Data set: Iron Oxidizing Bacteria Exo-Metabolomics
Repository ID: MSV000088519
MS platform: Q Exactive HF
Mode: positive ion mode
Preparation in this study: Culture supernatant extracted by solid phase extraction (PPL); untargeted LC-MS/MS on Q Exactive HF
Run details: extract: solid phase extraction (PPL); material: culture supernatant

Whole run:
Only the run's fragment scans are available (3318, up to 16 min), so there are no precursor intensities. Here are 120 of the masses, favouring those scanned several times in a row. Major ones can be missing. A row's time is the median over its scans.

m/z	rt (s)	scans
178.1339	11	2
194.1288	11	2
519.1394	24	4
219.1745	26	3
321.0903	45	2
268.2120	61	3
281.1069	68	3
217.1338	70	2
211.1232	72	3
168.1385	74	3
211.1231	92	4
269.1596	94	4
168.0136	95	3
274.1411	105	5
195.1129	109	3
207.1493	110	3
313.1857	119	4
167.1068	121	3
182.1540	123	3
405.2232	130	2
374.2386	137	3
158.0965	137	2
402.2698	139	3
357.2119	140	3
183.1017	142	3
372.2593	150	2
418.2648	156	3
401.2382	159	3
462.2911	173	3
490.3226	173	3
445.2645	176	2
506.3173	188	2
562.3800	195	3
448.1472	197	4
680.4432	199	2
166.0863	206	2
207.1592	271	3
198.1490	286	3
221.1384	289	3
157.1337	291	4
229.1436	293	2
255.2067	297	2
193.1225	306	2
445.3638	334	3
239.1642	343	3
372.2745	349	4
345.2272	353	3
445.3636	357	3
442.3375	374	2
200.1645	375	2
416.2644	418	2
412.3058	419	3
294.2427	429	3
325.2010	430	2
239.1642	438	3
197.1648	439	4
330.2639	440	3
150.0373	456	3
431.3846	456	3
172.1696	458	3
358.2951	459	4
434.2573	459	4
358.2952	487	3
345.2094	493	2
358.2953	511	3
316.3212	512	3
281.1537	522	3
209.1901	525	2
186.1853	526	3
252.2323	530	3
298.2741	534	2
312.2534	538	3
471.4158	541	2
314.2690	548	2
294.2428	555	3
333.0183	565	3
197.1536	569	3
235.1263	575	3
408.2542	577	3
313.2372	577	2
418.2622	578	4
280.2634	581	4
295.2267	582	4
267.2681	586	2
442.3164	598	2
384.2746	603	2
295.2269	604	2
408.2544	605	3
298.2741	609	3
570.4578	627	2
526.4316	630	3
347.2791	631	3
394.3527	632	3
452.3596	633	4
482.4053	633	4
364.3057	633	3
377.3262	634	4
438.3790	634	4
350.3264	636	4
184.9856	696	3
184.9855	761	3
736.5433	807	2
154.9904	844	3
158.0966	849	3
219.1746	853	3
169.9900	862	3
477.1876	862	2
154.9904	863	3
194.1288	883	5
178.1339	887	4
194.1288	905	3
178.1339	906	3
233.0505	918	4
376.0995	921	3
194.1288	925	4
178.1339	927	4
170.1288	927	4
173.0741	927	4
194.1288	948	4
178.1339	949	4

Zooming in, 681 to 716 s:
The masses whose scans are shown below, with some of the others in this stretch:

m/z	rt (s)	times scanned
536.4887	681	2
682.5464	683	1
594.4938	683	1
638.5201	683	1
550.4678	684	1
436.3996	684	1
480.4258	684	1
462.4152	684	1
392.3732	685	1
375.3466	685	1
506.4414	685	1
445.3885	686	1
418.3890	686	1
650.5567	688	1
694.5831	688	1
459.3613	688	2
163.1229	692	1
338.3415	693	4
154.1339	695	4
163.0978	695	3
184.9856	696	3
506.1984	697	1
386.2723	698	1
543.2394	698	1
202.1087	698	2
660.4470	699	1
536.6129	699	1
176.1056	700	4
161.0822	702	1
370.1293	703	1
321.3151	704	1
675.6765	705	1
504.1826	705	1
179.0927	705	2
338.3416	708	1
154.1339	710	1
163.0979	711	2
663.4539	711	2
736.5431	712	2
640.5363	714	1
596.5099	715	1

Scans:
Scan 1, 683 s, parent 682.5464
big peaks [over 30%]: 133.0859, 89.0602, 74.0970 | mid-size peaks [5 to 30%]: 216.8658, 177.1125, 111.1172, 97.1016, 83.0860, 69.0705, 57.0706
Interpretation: The ion is C36H76NO10+. Confidence 0.91.
Peaks: 111.1172 C8H15+ | 97.1016 C7H13+ | 83.0860 C6H11+ | 69.0705 C5H9+ | 57.0706 C4H9+

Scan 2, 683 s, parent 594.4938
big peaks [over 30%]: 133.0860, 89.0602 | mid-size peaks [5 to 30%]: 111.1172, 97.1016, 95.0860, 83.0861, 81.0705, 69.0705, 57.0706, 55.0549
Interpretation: [M+NH4]+ of C32H64O8; a weak lead is CCCCCCCCC=CCCCCCCCCOCCOCCOCCOCCOCCOCCOCCO or something close to it. Confidence 0.61. Class: Organooxygen compounds.
Peaks: 111.1172 C8H15+ | 97.1016 C7H13+ | 95.0860 C7H11+ | 83.0861 C6H11+ | 81.0705 C6H9+ | 69.0705 C5H9+ | 57.0706 C4H9+ | 55.0549 C4H7+

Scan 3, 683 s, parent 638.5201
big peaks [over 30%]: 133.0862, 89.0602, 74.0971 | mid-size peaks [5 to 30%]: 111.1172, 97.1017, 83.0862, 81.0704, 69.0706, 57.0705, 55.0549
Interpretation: The ion is C34H72NO9+. Confidence 0.98. Class: Organooxygen compounds.
Peaks: 111.1172 C8H15+ | 97.1017 C7H13+ | 83.0862 C6H11+ | 81.0704 C6H9+ | 69.0706 C5H9+ | 57.0705 C4H9+ | 55.0549 C4H7+

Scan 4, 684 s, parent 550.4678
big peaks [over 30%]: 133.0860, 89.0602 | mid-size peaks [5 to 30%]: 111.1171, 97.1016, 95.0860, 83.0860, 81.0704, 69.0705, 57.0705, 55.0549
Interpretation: [M+NH4]+ of C30H60O7; a weak lead is CCCCCCCCC=CCCCCCCCCOCCOCCOCCOCCOCCOCCO or something close to it. Confidence 0.63. Class: Organooxygen compounds.
Peaks: 111.1171 C8H15+ | 97.1016 C7H13+ | 95.0860 C7H11+ | 83.0860 C6H11+ | 81.0704 C6H9+ | 69.0705 C5H9+ | 57.0705 C4H9+ | 55.0549 C4H7+

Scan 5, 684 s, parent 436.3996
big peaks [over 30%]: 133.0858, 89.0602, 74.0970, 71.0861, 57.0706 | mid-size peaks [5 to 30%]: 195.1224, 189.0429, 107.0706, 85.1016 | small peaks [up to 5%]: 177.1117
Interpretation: The ion is C24H54NO5+. Confidence 0.99. Class: Organooxygen compounds.
Peaks: 195.1224 C8H19O5+ | 107.0706 C4H11O3+ | 85.1016 C6H13+ | 71.0861 C5H11+ | 57.0706 C4H9+

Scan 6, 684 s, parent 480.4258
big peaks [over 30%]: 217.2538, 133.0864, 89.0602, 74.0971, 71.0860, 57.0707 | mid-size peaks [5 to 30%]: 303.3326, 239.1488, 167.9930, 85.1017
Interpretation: The ion is C26H58NO6+. Confidence 0.98. Class: Organooxygen compounds.
Peaks: 239.1488 C10H23O6+ | 85.1017 C6H13+ | 71.0860 C5H11+ | 57.0707 C4H9+

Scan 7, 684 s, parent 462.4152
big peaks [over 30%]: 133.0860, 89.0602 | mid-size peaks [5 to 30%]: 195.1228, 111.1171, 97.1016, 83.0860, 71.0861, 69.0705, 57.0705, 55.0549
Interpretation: [M+NH4]+ of C26H52O5; a weak lead is 2-[2-[2-(2-octadec-9-enoxyethoxy)ethoxy]ethoxy]ethanol, CCCCCCCCC=CCCCCCCCCOCCOCCOCCOCCO or something close to it. Confidence 0.63.
Peaks: 195.1228 C8H19O5+ | 111.1171 C8H15+ | 97.1016 C7H13+ | 83.0860 C6H11+ | 71.0861 C5H11+ | 69.0705 C5H9+ | 57.0705 C4H9+ | 55.0549 C4H7+

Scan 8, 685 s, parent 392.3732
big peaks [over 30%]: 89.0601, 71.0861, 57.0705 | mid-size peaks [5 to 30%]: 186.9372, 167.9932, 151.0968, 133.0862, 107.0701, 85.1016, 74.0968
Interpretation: Best ion formula, uncertain: C22H50NO4+. Confidence 0.89.
Peaks: 151.0968 C6H15O4+ | 107.0701 C4H11O3+ | 85.1016 C6H13+ | 71.0861 C5H11+ | 57.0705 C4H9+

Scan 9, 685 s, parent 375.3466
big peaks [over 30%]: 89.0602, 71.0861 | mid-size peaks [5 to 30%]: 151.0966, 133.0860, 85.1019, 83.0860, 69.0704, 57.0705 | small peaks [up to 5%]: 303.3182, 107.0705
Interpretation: [M+H]+ of C22H46O4; a weak lead is 1-[2-[2-(2-butoxyethoxy)ethoxy]ethoxy]dodecane, CCCCCCCCCCCCOCCOCCOCCOCCCC or something close to it. Confidence 0.62.
Peaks: 151.0966 C6H15O4+ | 107.0705 C4H11O3+ | 85.1019 C6H13+ | 83.0860 C6H11+ | 71.0861 C5H11+ | 69.0704 C5H9+ | 57.0705 C4H9+

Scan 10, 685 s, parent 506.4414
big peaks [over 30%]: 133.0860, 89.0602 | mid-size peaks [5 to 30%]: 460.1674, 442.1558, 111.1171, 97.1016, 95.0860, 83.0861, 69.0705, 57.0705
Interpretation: [M+NH4]+ of C28H56O6; a weak lead is CCCCCCCCC=CCCCCCCCCOCCOCCOCCOCCOCCO or something close to it. Confidence 0.59.
Peaks: 111.1171 C8H15+ | 97.1016 C7H13+ | 95.0860 C7H11+ | 83.0861 C6H11+ | 69.0705 C5H9+ | 57.0705 C4H9+

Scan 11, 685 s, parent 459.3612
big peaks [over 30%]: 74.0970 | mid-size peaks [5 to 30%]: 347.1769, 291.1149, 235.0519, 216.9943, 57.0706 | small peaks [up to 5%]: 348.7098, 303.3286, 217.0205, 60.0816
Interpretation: Fragments with one fitting formula: 74.0970 C4H12N+, 57.0706 C4H9+. Formula candidates: C25H51N2O3S+ 0.08. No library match.

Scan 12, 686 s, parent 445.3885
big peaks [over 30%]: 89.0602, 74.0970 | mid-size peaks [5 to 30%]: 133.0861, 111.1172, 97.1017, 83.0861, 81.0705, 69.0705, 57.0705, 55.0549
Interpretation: Elutes with scan 7, and the two masses fit one molecule, C26H52O5, as [M+NH4]+ there and [M+H]+ here. The ion is then C26H53O5+.
Peaks: 111.1172 C8H15+ | 97.1017 C7H13+ | 83.0861 C6H11+ | 81.0705 C6H9+ | 69.0705 C5H9+ | 57.0705 C4H9+ | 55.0549 C4H7+
Possible structures for C26H52O5 [M+H]+ (probability): 2-[2-[2-(2-octadec-9-enoxyethoxy)ethoxy]ethoxy]ethanol, CCCCCCCCC=CCCCCCCCCOCCOCCOCCOCCO: 45% | not listed: 55%

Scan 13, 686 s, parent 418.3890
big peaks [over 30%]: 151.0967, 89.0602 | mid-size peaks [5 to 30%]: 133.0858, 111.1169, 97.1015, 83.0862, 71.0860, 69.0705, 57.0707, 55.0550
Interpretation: Likely formula C24H48O4 ([M+NH4]+, ion C24H52NO4+). Confidence 0.93. Class: Organooxygen compounds.
Peaks: 151.0967 C6H15O4+ | 111.1169 C8H15+ | 97.1015 C7H13+ | 83.0862 C6H11+ | 71.0860 C5H11+ | 69.0705 C5H9+ | 57.0707 C4H9+ | 55.0550 C4H7+
Possible structures for C24H48O4 [M+NH4]+ (probability): 2-[2-[2-[(Z)-octadec-9-enoxy]ethoxy]ethoxy]ethanol, CCCCCCCCC=CCCCCCCCCOCCOCCOCCO: 44% | not listed: 56%

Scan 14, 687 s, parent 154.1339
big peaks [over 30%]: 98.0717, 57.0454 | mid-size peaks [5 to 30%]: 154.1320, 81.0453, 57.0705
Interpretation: Likely formula C8H15N3 ([M+H]+, ion C8H16N3+). Confidence 0.95.
Peaks: 98.0717 C4H8N3+ (loss of C4H8) | 81.0453 C4H5N2+ (loss of C4H11N) | 57.0705 C4H9+ (loss of C4H7N3) | 57.0454 C2H5N2+ (loss of C6H11N)

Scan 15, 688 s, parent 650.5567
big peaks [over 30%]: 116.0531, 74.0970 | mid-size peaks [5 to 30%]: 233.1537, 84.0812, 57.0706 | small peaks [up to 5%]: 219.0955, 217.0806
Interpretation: Fragments with one fitting formula: 84.0812 C5H10N+, 74.0970 C4H12N+. Formula: undetermined. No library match.

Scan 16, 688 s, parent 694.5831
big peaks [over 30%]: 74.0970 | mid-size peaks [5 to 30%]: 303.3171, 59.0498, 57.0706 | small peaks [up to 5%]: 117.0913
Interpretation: Formula candidates: C38H80NO9+ 0.81. Assuming C38H80NO9+: peaks explained: 74.0970 C4H12N+, 59.0498 C3H7O+, 57.0706 C4H9+. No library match.

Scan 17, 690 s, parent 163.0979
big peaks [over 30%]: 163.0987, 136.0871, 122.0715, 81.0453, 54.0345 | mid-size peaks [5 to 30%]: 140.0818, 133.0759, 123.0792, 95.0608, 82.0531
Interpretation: The ion is C8H11N4+. Confidence 1.00.
Peaks: 163.0987 C8H11N4+ (precursor) | 136.0871 C7H10N3+ (loss of HCN) | 123.0792 C6H9N3+• | 122.0715 C6H8N3+ (loss of C2H3N) | 95.0608 C5H7N2+ (loss of C3H4N2) | 81.0453 C4H5N2+ (loss of C4H6N2) | 54.0345 C3H4N+

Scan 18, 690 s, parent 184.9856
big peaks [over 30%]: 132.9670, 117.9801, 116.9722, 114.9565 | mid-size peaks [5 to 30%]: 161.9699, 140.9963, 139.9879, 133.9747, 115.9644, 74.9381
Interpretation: Reads as inorganic or metal-containing ion. Confidence 0.80.

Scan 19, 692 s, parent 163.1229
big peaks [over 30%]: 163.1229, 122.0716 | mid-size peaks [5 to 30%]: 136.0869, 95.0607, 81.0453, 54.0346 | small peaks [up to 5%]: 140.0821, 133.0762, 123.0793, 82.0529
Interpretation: Best ion formula, uncertain: C10H15N2+. Confidence 0.51.
Peaks: 163.1229 C10H15N2+ (precursor) | 133.0762 C8H9N2+ (loss of C2H6) | 95.0607 C5H7N2+ (loss of C5H8) | 81.0453 C4H5N2+ (loss of C6H10) | 54.0346 C3H4N+

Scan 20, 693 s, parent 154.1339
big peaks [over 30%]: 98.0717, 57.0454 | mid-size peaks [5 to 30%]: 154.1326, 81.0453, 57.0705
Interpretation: Likely formula C8H15N3 ([M+H]+, ion C8H16N3+). Confidence 0.95.
Peaks: 154.1326 C8H16N3+ (precursor) | 98.0717 C4H8N3+ (loss of C4H8) | 81.0453 C4H5N2+ (loss of C4H11N) | 57.0705 C4H9+ (loss of C4H7N3) | 57.0454 C2H5N2+ (loss of C6H11N)

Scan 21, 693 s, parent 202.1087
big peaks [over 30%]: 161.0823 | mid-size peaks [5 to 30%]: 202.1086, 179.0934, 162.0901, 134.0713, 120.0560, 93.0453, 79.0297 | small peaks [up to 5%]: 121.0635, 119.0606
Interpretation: The ion is C10H12N5+. Confidence 0.99.
Peaks: 202.1086 C10H12N5+ (precursor) | 161.0823 C8H9N4+ (loss of C2H3N) | 134.0713 C7H8N3+ (loss of C3H4N2) | 120.0560 C6H6N3+ (loss of C4H6N2) | 93.0453 C5H5N2+ | 79.0297 C4H3N2+

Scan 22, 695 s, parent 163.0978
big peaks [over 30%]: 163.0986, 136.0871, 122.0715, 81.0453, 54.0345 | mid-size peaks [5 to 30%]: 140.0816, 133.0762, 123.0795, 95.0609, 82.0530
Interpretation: The ion is C8H11N4+. Confidence 1.00.
Peaks: 163.0986 C8H11N4+ (precursor) | 136.0871 C7H10N3+ (loss of HCN) | 122.0715 C6H8N3+ (loss of C2H3N) | 95.0609 C5H7N2+ (loss of C3H4N2) | 81.0453 C4H5N2+ (loss of C4H6N2) | 54.0345 C3H4N+

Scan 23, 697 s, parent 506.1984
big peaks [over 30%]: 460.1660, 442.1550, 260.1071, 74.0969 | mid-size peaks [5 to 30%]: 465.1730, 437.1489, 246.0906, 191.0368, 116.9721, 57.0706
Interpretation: Fragments with one fitting formula: 74.0969 C4H12N+. Formula: undetermined. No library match.

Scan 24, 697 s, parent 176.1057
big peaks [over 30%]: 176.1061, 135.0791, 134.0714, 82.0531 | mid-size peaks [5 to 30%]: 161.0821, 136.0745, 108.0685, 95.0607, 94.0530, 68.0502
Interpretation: Fragments with one fitting formula: 134.0714 C7H8N3+, 68.0502 C4H6N+. Formula: undetermined. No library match.

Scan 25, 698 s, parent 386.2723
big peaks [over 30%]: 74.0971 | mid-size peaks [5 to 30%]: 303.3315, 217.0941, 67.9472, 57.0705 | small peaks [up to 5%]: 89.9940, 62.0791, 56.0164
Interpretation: Formula candidates: C21H40NO3S+ 0.59. Top candidate: [M+H]+ of C21H39NO3S. Assuming C21H40NO3S+: peaks explained: 74.0971 C4H12N+, 57.0705 C4H9+. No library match.

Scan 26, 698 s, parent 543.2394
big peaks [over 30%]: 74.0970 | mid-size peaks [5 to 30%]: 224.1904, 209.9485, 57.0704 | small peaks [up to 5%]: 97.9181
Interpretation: Fragments with one fitting formula: 74.0970 C4H12N+, 57.0704 C4H9+. Formula: undetermined. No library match.

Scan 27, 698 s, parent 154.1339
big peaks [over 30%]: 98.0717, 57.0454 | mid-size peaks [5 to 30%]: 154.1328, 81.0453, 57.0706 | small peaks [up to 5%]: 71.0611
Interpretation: Likely formula C8H15N3 ([M+H]+, ion C8H16N3+). Confidence 0.95.
Peaks: 154.1328 C8H16N3+ (precursor) | 98.0717 C4H8N3+ (loss of C4H8) | 81.0453 C4H5N2+ (loss of C4H11N) | 57.0706 C4H9+ (loss of C4H7N3) | 57.0454 C2H5N2+ (loss of C6H11N)

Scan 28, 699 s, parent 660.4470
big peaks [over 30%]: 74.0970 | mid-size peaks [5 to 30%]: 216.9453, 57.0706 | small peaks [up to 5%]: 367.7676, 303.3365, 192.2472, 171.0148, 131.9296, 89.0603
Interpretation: Best ion formula, uncertain: C38H62NO8+. Confidence 0.54.
Peaks: 74.0970 C4H12N+ | 57.0706 C4H9+

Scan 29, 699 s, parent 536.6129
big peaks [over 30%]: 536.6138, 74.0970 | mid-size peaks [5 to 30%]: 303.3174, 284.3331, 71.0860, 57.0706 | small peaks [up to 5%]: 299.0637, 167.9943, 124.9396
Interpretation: The ion is C37H78N+. Confidence 1.00. Class: Organonitrogen compounds.
Peaks: 536.6138 C37H78N+ (precursor) | 284.3331 C19H42N+ | 74.0970 C4H12N+ | 71.0860 C5H11+ | 57.0706 C4H9+

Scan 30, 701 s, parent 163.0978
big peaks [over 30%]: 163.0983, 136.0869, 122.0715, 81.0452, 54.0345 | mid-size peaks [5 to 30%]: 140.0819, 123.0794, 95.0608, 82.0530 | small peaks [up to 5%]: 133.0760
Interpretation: The ion is C8H11N4+. Confidence 1.00.
Peaks: 163.0983 C8H11N4+ (precursor) | 136.0869 C7H10N3+ (loss of HCN) | 122.0715 C6H8N3+ (loss of C2H3N) | 95.0608 C5H7N2+ (loss of C3H4N2) | 81.0452 C4H5N2+ (loss of C4H6N2) | 54.0345 C3H4N+

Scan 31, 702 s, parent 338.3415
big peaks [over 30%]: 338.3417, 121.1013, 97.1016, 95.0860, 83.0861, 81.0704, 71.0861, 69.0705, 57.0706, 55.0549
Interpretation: The ion is C22H44NO+. May be an in-source fragment. Confidence 1.00.
Peaks: 338.3417 C22H44NO+ (precursor) | 121.1013 C9H13+ | 97.1016 C7H13+ | 95.0860 C7H11+ | 83.0861 C6H11+ | 81.0704 C6H9+ | 71.0861 C5H11+ | 69.0705 C5H9+ | 57.0706 C4H9+ | 55.0549 C4H7+

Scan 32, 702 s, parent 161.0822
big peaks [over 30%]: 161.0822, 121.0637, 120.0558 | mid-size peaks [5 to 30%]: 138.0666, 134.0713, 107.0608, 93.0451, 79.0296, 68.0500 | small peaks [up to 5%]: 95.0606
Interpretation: The ion is C8H9N4+. Confidence 1.00.
Peaks: 161.0822 C8H9N4+ (precursor) | 134.0713 C7H8N3+ (loss of HCN) | 121.0637 C6H7N3+• | 120.0558 C6H6N3+ (loss of C2H3N) | 107.0608 C6H7N2+ (loss of C2H2N2) | 95.0606 C5H7N2+ (loss of C3H2N2) | 93.0451 C5H5N2+ (loss of C3H4N2) | 79.0296 C4H3N2+ (loss of C4H6N2) | 68.0500 C4H6N+ (loss of C4H3N3)

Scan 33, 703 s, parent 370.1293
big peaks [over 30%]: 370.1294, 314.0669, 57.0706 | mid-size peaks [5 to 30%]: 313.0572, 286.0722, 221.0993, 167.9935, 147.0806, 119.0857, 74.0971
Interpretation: Precursor loses C4H8 to 314.0669. Fragments with one fitting formula: 147.0806 C10H11O+, 119.0857 C9H11+, 74.0971 C4H12N+. Formula: undetermined. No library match.

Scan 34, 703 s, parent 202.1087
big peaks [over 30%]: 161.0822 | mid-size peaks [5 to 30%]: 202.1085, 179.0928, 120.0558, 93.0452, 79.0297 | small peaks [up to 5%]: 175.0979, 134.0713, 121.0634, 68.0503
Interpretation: The ion is C10H12N5+. Confidence 0.99.
Peaks: 202.1085 C10H12N5+ (precursor) | 175.0979 C9H11N4+ (loss of HCN) | 161.0822 C8H9N4+ (loss of C2H3N) | 134.0713 C7H8N3+ (loss of C3H4N2) | 120.0558 C6H6N3+ (loss of C4H6N2) | 93.0452 C5H5N2+ | 79.0297 C4H3N2+

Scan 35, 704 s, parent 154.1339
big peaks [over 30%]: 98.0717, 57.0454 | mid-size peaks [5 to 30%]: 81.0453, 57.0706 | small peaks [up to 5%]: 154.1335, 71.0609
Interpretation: Likely formula C8H15N3 ([M+H]+, ion C8H16N3+). Confidence 0.95.
Peaks: 154.1335 C8H16N3+ (precursor) | 98.0717 C4H8N3+ (loss of C4H8) | 81.0453 C4H5N2+ (loss of C4H11N) | 57.0706 C4H9+ (loss of C4H7N3) | 57.0454 C2H5N2+ (loss of C6H11N)

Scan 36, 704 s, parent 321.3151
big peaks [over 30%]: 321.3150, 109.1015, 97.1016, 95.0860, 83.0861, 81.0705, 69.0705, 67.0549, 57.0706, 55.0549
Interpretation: The ion is C22H41O+. May be an in-source fragment. Confidence 1.00.
Peaks: 321.3150 C22H41O+ (precursor) | 109.1015 C8H13+ | 97.1016 C7H13+ | 95.0860 C7H11+ | 83.0861 C6H11+ | 81.0705 C6H9+ | 69.0705 C5H9+ | 67.0549 C5H7+ | 57.0706 C4H9+ | 55.0549 C4H7+

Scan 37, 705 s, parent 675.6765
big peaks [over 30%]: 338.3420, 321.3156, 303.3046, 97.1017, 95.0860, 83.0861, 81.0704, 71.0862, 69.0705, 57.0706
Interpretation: The ion is C44H87N2O2+. Confidence 0.99.
Peaks: 338.3420 C22H44NO+ | 321.3156 C22H41O+ | 97.1017 C7H13+ | 95.0860 C7H11+ | 83.0861 C6H11+ | 81.0704 C6H9+ | 71.0862 C5H11+ | 69.0705 C5H9+ | 57.0706 C4H9+

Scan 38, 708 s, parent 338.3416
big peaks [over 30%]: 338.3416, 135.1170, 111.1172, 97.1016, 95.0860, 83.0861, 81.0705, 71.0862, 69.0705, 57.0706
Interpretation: The ion is C22H44NO+. Confidence 1.00. Class: Fatty Acyls. May be an in-source fragment.
Peaks: 338.3416 C22H44NO+ (precursor) | 135.1170 C10H15+ | 111.1172 C8H15+ | 97.1016 C7H13+ | 95.0860 C7H11+ | 83.0861 C6H11+ | 81.0705 C6H9+ | 71.0862 C5H11+ | 69.0705 C5H9+ | 57.0706 C4H9+

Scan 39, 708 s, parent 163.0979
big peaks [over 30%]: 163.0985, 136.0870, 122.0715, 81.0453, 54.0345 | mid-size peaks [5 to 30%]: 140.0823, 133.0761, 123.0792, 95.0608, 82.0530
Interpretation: The ion is C8H11N4+. Confidence 1.00.
Peaks: 163.0985 C8H11N4+ (precursor) | 136.0870 C7H10N3+ (loss of HCN) | 122.0715 C6H8N3+ (loss of C2H3N) | 95.0608 C5H7N2+ (loss of C3H4N2) | 81.0453 C4H5N2+ (loss of C4H6N2) | 54.0345 C3H4N+

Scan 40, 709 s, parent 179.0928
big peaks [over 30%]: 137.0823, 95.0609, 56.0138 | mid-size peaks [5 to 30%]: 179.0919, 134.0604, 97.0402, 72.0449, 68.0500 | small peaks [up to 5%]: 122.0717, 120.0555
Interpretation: Likely formula C8H10N4O ([M+H]+, ion C8H11N4O+). Confidence 0.88. Class: Azoles.
Peaks: 179.0919 C8H11N4O+ (precursor) | 137.0823 C6H9N4+ (loss of C2H2O) | 120.0555 C6H6N3+ (loss of C2H5NO) | 97.0402 C4H5N2O+ (loss of C4H6N2) | 95.0609 C5H7N2+ (loss of C3H4N2O) | 72.0449 C3H6NO+ | 68.0500 C4H6N+ | 56.0138 C2H2NO+
Possible structures for C8H10N4O [M+H]+ (probability): 5-methyl-3-[(4-methylpyrazol-1-yl)methyl]-1,2,4-oxadiazole, Cc1cnn(Cc2noc(C)n2)c1: 11% | 5-methyl-3-[(5-methylpyrazol-1-yl)methyl]-1,2,4-oxadiazole, Cc1nc(Cn2nccc2C)no1: 5% | 5-methyl-3-[(3-methylpyrazol-1-yl)methyl]-1,2,4-oxadiazole, Cc1ccn(Cc2noc(C)n2)n1: 4% | not listed: 80%

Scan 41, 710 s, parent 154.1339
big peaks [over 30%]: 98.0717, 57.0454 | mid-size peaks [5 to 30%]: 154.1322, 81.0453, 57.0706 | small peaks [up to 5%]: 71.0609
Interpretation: Likely formula C8H15N3 ([M+H]+, ion C8H16N3+). Confidence 0.95.
Peaks: 98.0717 C4H8N3+ (loss of C4H8) | 81.0453 C4H5N2+ (loss of C4H11N) | 57.0706 C4H9+ (loss of C4H7N3) | 57.0454 C2H5N2+ (loss of C6H11N)

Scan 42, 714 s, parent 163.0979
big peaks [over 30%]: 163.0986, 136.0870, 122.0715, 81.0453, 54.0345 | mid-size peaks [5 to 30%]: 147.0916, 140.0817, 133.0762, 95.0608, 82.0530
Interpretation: The ion is C8H11N4+. Confidence 1.00.
Peaks: 163.0986 C8H11N4+ (precursor) | 136.0870 C7H10N3+ (loss of HCN) | 122.0715 C6H8N3+ (loss of C2H3N) | 95.0608 C5H7N2+ (loss of C3H4N2) | 81.0453 C4H5N2+ (loss of C4H6N2) | 54.0345 C3H4N+

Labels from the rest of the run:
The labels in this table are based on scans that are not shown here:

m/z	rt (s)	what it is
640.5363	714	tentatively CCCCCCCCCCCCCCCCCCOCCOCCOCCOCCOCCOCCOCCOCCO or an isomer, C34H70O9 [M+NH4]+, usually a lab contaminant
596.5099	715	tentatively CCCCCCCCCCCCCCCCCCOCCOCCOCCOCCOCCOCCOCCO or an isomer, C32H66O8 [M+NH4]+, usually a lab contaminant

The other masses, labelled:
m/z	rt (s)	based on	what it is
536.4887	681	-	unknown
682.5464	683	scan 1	C36H76NO10+
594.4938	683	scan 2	tentatively CCCCCCCCC=CCCCCCCCCOCCOCCOCCOCCOCCOCCOCCO or an isomer, C32H64O8 [M+NH4]+, usually a lab contaminant
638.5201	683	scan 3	C34H72NO9+
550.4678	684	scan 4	tentatively CCCCCCCCC=CCCCCCCCCOCCOCCOCCOCCOCCOCCO or an isomer, C30H60O7 [M+NH4]+, usually a lab contaminant
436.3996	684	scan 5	C24H54NO5+
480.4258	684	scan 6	C26H58NO6+
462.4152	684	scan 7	tentatively 2-[2-[2-(2-octadec-9-enoxyethoxy)ethoxy]ethoxy]ethanol or an isomer, C26H52O5 [M+NH4]+, usually a lab contaminant
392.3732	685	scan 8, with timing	probably [M+NH4]+ of the molecule that gives 375.3466 (C22H46O4), usually a lab contaminant
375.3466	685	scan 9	tentatively 1-[2-[2-(2-butoxyethoxy)ethoxy]ethoxy]dodecane or an isomer, C22H46O4 [M+H]+, usually a lab contaminant
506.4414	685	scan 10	tentatively CCCCCCCCC=CCCCCCCCCOCCOCCOCCOCCOCCO or an isomer, C28H56O6 [M+NH4]+, usually a lab contaminant
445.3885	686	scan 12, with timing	probably [M+H]+ of the molecule that gives 462.4152 (C26H52O5), usually a lab contaminant
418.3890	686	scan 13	probably C24H48O4 [M+NH4]+
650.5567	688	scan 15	unknown
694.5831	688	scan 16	unknown
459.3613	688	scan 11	unknown
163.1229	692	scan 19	tentatively C10H15N2+
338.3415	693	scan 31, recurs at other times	C22H44NO+ (perhaps background, or a peak's tail)
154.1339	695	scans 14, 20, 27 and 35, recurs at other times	probably C8H15N3 [M+H]+ (perhaps background, or a peak's tail)
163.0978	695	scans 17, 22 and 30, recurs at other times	C8H11N4+ (perhaps background, or a peak's tail)
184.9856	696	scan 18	probably an inorganic or metal-containing ion
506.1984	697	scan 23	unknown
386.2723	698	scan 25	unknown
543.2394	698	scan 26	unknown
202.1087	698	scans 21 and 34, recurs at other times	C10H12N5+ (perhaps background, or a peak's tail)
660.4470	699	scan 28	tentatively C38H62NO8+
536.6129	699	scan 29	C37H78N+
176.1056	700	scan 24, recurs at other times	unknown (perhaps background, or a peak's tail)
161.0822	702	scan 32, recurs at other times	C8H9N4+ (perhaps background, or a peak's tail)
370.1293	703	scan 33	unknown
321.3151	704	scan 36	C22H41O+
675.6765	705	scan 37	C44H87N2O2+
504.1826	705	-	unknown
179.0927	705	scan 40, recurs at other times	probably C8H10N4O [M+H]+ (perhaps background, or a peak's tail)
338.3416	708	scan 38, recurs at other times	C22H44NO+ (perhaps background, or a peak's tail)
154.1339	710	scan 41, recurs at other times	probably C8H15N3 [M+H]+ (perhaps background, or a peak's tail)
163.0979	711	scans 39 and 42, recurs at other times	C8H11N4+ (perhaps background, or a peak's tail)
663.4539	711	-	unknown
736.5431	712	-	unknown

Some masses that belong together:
- At 684 s, 2 masses probably come from one molecule, tentatively 2-[2-[2-(2-octadec-9-enoxyethoxy)ethoxy]ethoxy]ethanol or an isomer (C26H52O5), usually a lab contaminant: 462.4152 [M+NH4]+ and 445.3885 [M+H]+.
- At 685 s, 2 masses probably come from one molecule, tentatively 1-[2-[2-(2-butoxyethoxy)ethoxy]ethoxy]dodecane or an isomer (C22H46O4), usually a lab contaminant: 375.3466 [M+H]+ and 392.3732 [M+NH4]+.